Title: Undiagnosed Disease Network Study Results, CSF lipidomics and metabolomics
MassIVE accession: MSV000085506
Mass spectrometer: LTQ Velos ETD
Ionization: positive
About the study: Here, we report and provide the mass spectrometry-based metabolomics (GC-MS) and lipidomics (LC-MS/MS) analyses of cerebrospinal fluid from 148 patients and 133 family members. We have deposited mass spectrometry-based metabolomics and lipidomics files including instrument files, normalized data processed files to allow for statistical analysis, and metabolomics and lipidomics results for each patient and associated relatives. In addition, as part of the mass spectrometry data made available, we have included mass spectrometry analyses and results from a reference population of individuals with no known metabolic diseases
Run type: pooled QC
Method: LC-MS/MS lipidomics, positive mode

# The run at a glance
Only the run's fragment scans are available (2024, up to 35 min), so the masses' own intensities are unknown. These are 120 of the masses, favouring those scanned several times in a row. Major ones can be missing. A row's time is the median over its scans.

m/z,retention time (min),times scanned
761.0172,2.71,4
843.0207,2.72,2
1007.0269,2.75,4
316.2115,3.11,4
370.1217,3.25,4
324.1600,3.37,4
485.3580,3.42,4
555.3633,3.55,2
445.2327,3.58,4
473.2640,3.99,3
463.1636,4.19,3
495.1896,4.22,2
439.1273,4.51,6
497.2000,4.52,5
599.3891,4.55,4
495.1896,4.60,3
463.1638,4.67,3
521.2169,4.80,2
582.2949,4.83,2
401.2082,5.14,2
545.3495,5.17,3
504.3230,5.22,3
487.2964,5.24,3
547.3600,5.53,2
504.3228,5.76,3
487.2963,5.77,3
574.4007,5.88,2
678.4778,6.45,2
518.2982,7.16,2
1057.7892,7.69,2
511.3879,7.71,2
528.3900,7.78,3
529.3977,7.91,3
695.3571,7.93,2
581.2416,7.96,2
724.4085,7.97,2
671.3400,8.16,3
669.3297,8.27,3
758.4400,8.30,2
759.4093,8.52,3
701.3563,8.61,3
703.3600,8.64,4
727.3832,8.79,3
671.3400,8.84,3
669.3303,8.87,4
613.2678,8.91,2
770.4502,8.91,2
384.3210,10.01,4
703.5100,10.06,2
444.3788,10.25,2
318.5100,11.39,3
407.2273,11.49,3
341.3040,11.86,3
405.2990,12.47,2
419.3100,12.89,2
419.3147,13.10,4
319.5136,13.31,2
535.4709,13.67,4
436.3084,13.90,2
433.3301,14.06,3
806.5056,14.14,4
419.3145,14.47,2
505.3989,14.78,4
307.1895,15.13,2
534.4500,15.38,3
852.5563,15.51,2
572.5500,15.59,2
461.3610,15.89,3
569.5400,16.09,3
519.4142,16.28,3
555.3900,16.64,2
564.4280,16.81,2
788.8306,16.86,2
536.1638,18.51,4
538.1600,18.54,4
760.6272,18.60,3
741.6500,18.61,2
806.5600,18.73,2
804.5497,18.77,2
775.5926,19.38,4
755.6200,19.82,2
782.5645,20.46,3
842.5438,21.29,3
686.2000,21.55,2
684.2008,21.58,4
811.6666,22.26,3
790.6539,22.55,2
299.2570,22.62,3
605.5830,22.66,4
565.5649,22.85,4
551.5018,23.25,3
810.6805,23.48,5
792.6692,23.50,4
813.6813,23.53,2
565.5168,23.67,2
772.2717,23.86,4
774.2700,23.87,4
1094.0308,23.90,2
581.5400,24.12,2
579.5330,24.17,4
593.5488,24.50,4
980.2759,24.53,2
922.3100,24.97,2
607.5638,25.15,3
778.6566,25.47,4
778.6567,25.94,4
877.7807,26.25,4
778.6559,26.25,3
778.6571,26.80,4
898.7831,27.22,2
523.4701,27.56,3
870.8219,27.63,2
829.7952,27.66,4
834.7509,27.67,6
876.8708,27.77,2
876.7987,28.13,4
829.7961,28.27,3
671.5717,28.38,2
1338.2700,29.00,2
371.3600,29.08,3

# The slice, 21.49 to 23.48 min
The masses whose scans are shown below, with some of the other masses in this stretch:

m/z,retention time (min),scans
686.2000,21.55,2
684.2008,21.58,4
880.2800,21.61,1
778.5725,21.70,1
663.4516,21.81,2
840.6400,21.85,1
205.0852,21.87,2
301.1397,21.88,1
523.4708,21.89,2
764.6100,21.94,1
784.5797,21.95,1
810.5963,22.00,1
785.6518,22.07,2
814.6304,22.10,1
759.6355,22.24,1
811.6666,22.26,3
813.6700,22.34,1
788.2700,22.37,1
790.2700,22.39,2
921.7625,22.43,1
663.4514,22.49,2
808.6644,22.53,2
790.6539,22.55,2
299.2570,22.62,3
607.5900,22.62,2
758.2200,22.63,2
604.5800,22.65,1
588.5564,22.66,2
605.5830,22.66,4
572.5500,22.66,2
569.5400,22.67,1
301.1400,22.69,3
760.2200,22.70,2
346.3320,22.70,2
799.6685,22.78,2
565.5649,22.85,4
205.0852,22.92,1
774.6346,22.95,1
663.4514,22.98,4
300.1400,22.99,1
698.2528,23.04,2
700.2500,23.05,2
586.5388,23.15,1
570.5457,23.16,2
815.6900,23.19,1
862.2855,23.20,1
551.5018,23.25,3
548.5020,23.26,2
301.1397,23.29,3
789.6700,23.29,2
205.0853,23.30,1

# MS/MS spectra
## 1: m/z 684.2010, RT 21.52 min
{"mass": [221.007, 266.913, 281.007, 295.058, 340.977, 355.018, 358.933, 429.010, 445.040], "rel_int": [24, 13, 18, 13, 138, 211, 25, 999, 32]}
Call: Reads as siloxane background ion. This scan alone may not settle the call.

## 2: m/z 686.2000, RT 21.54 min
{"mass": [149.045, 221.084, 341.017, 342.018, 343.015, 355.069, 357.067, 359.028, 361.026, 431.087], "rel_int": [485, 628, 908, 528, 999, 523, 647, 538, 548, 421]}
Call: Small ions: 149.045 C5H9O5+. No formula scored well. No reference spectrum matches.

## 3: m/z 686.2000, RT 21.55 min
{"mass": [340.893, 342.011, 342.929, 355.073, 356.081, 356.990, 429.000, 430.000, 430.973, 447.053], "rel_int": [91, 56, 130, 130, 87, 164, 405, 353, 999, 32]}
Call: Reads as siloxane background ion. This scan alone may not settle the call.

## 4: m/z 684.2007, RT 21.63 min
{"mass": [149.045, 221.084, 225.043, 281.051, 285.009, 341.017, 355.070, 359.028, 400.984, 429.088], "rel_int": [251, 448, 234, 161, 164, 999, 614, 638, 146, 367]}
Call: Small ions: 149.045 C5H9O5+. No formula scored well. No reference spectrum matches.

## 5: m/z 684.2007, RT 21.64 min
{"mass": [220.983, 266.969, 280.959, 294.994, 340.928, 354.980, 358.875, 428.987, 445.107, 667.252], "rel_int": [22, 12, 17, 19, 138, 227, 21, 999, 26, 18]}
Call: Reads as siloxane background ion. This scan alone may not settle the call.

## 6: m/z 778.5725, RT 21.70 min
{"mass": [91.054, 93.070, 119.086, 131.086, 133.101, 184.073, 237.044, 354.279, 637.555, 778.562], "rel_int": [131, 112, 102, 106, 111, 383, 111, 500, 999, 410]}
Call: Composition C45H81NO7P+; not identified further. Likely class: Glycerophospholipids.
Fragment ions: 91.054 C7H7+; 93.070 C7H9+; 119.086 C9H11+; 131.086 C10H11+; 133.101 C10H13+; 184.073 C5H15NO4P+; 354.279 C24H36NO+; 637.555 C43H73O3+

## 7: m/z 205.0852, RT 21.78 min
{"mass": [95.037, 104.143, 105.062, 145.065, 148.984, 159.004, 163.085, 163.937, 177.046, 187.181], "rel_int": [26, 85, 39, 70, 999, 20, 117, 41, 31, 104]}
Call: Composition C12H13O3+; not identified further. This scan alone may not settle the call. Much of the strong signal is not assigned to this ion.

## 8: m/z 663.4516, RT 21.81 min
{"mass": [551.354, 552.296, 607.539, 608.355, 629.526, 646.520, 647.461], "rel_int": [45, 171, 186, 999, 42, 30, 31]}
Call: Composition C42H64O4P+; not identified further. This scan alone may not settle the call. Much of the strong signal is not assigned to this ion.

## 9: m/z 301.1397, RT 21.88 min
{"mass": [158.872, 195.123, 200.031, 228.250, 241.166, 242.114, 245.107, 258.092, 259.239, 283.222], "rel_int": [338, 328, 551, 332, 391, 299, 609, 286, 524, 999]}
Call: Best ion formula, uncertain: C16H22NaO4+. This scan alone may not settle the call.

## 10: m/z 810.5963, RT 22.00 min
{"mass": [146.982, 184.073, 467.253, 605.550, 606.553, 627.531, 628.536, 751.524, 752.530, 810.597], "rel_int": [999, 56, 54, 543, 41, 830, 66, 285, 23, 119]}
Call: Composition C44H86NNaO8P+; not identified further. This scan alone may not settle the call.
Fragment ions: 146.982 C2H5NaO4P+; 467.253 C23H41NaO6P+; 605.550 C39H73O4+; 627.531 C39H72NaO4+; 751.524 C41H77NaO8P+; 810.597 C44H86NNaO8P+ precursor

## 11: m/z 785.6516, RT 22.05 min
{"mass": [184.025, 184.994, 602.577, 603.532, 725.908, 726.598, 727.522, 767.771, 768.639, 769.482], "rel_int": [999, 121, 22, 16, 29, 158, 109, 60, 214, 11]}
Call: Best ion formula, uncertain: C45H90N2O6P+.

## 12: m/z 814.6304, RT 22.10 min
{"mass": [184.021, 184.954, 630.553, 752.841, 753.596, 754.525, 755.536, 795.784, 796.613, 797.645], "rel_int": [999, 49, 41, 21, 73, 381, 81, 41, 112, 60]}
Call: Best ion formula, uncertain: C46H89NO8P+. This scan alone may not settle the call.

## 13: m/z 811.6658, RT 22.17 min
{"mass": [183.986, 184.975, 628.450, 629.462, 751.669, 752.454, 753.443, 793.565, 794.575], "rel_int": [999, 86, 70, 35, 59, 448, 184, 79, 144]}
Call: Composition C47H92N2O6P+; not identified further. This scan alone may not settle the call.

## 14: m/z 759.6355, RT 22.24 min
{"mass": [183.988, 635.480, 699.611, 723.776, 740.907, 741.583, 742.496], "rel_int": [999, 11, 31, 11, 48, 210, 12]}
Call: Best ion formula, uncertain: C43H88N2O6P+. This scan alone may not settle the call.

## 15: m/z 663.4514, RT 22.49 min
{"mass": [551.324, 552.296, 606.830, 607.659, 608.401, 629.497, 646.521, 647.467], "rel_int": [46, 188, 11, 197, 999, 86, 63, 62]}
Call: Composition C42H64O4P+; not identified further. This scan alone may not settle the call.

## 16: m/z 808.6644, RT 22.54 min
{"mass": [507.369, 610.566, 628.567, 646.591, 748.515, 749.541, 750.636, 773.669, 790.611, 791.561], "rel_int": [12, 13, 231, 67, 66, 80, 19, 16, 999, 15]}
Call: Composition C48H90NO8+; not identified further. This scan alone may not settle the call. Much of the strong signal is not assigned to this ion.

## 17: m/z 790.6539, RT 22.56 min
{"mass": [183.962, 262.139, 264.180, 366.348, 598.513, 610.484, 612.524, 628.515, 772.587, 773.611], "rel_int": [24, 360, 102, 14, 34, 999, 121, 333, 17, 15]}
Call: Composition C48H88NO7+; not identified further. This scan alone may not settle the call.

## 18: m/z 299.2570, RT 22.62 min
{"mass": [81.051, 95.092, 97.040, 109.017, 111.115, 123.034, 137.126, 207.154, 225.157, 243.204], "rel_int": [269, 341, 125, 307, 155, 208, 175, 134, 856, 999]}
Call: Composition C18H35O3+; not identified further. This scan alone may not settle the call. Much of the strong signal is not assigned to this ion.

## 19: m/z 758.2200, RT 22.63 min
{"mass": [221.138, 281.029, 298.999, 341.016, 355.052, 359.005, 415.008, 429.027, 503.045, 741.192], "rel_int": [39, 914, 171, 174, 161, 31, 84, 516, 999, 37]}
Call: Reads as siloxane background ion. This scan alone may not settle the call.

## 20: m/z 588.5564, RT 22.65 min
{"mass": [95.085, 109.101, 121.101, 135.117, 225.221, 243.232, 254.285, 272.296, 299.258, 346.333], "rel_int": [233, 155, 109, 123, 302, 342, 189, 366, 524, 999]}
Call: Small ions: 135.117 C10H15+, 121.101 C9H13+, 109.101 C8H13+, 95.085 C7H11+. No formula scored well. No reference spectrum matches.

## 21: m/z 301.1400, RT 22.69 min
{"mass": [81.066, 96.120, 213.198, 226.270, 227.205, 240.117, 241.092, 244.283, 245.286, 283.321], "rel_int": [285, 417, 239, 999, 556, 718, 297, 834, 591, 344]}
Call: Best ion formula, uncertain: C16H22NaO4+. Another ion of the same compound would help confirm this.

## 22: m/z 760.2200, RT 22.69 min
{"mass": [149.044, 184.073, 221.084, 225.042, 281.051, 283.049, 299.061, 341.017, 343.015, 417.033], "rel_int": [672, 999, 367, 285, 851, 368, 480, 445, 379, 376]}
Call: Small ions: 149.044 C5H9O5+. No formula scored well. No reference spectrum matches.

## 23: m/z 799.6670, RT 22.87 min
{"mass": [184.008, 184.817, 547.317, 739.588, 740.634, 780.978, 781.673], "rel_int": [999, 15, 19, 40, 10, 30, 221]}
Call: Composition C46H92N2O6P+; not identified further. This scan alone may not settle the call.

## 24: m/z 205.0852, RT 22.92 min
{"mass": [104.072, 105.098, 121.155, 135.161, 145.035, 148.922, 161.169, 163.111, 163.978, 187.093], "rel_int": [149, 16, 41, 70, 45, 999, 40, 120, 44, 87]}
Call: Best ion formula, uncertain: C12H13O3+. This scan alone may not settle the call. Much of the strong signal is not assigned to this ion.

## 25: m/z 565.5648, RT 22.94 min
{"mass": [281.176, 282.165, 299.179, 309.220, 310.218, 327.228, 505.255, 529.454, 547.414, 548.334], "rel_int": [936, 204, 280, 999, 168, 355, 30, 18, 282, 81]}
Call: Composition C36H73N2O2+; not identified further. This scan alone may not settle the call.

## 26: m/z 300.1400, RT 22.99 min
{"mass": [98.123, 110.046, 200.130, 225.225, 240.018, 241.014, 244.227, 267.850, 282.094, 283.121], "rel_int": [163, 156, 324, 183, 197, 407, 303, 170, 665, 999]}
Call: No formula scored well. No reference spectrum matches.

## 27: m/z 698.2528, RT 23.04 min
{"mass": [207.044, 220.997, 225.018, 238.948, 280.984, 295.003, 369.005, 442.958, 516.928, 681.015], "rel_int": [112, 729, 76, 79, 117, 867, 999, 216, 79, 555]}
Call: Reads as siloxane background ion. This scan alone may not settle the call.

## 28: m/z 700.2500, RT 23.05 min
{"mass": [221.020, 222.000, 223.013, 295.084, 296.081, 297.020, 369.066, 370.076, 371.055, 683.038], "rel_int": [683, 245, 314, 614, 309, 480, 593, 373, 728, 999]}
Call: Reads as siloxane background ion. This scan alone may not settle the call.

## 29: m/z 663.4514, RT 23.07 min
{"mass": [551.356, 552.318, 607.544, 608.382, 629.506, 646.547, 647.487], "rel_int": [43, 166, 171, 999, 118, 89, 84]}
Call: Composition C42H64O4P+; not identified further. This scan alone may not settle the call. Much of the strong signal is not assigned to this ion.

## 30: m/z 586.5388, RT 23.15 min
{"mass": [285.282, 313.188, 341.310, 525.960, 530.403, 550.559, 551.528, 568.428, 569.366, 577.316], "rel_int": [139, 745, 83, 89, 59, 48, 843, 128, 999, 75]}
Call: Best ion formula, uncertain: C35H72NO5+.

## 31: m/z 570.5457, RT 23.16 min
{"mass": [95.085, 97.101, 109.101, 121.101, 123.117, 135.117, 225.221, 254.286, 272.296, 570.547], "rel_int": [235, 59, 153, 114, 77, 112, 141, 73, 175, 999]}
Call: Small ions: 135.117 C10H15+, 123.117 C9H15+, 121.101 C9H13+, 109.101 C8H13+, 97.101 C7H13+, 95.085 C7H11+. No formula scored well. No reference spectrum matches.

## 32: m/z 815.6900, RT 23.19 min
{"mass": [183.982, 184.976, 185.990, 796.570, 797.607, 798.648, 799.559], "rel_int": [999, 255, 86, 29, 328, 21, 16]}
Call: Best ion formula, uncertain: C47H94N2O6P+. What was isolated is the M+2 isotope of that ion.

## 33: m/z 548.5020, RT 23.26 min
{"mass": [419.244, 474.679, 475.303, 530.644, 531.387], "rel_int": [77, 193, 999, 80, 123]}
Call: Composition C35H66NO3+; not identified further. This scan alone may not settle the call. Much of the strong signal is not assigned to this ion.

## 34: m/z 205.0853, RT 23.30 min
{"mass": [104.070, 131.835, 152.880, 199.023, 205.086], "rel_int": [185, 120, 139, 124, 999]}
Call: Best ion formula, uncertain: C12H13O3+.

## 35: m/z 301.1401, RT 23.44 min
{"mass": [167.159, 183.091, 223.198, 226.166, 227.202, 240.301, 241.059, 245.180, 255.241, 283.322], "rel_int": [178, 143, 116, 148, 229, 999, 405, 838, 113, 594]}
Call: Best ion formula, uncertain: C16H22NaO4+. This scan alone may not settle the call.

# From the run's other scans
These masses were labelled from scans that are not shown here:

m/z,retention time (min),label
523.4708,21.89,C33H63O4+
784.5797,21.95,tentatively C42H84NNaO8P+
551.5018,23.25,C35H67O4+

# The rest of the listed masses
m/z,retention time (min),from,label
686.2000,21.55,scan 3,probably a siloxane background ion
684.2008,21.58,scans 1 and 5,probably a siloxane background ion
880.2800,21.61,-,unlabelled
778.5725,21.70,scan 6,C45H81NO7P+
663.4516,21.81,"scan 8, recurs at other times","probably C42H64O4P+ (the spectrum may be mixed) (perhaps background, or a peak's tail)"
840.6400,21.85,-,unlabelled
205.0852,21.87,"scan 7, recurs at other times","probably C12H13O3+ (the spectrum may be mixed) (perhaps background, or a peak's tail)"
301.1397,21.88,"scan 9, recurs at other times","tentatively C16H22NaO4+ (perhaps background, or a peak's tail)"
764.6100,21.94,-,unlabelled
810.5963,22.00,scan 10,probably C44H86NNaO8P+
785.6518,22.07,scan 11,tentatively C45H90N2O6P+
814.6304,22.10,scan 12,tentatively C46H89NO8P+
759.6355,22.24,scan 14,tentatively C43H88N2O6P+
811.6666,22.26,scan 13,probably C47H92N2O6P+
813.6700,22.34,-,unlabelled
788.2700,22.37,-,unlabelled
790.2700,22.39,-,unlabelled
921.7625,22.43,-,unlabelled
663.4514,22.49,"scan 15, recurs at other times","probably C42H64O4P+ (perhaps background, or a peak's tail)"
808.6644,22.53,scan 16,probably C48H90NO8+ (the spectrum may be mixed)
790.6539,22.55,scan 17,probably C48H88NO7+
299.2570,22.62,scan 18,probably C18H35O3+ (the spectrum may be mixed)
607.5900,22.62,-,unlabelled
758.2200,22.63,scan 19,probably a siloxane background ion
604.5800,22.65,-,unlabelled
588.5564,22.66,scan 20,unlabelled
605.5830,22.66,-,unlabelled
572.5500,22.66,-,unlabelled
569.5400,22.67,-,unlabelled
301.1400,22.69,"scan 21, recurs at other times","tentatively C16H22NaO4+ (perhaps background, or a peak's tail)"
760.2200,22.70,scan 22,unlabelled
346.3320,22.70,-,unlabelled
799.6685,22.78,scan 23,probably C46H92N2O6P+
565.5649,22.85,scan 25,probably C36H73N2O2+
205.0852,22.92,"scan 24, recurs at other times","tentatively C12H13O3+ (the spectrum may be mixed) (perhaps background, or a peak's tail)"
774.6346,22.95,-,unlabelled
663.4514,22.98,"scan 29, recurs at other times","probably C42H64O4P+ (the spectrum may be mixed) (perhaps background, or a peak's tail)"
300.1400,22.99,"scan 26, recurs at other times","unlabelled (perhaps background, or a peak's tail)"
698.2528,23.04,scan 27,probably a siloxane background ion
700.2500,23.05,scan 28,probably a siloxane background ion
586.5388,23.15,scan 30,tentatively C35H72NO5+
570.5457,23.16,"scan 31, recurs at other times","unlabelled (perhaps background, or a peak's tail)"
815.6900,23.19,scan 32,perhaps an isotope peak of C47H94N2O6P+
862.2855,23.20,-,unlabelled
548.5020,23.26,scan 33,probably C35H66NO3+ (the spectrum may be mixed)
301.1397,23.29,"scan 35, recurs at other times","tentatively C16H22NaO4+ (perhaps background, or a peak's tail)"
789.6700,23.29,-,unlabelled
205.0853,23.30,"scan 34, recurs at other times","tentatively C12H13O3+ (perhaps background, or a peak's tail)"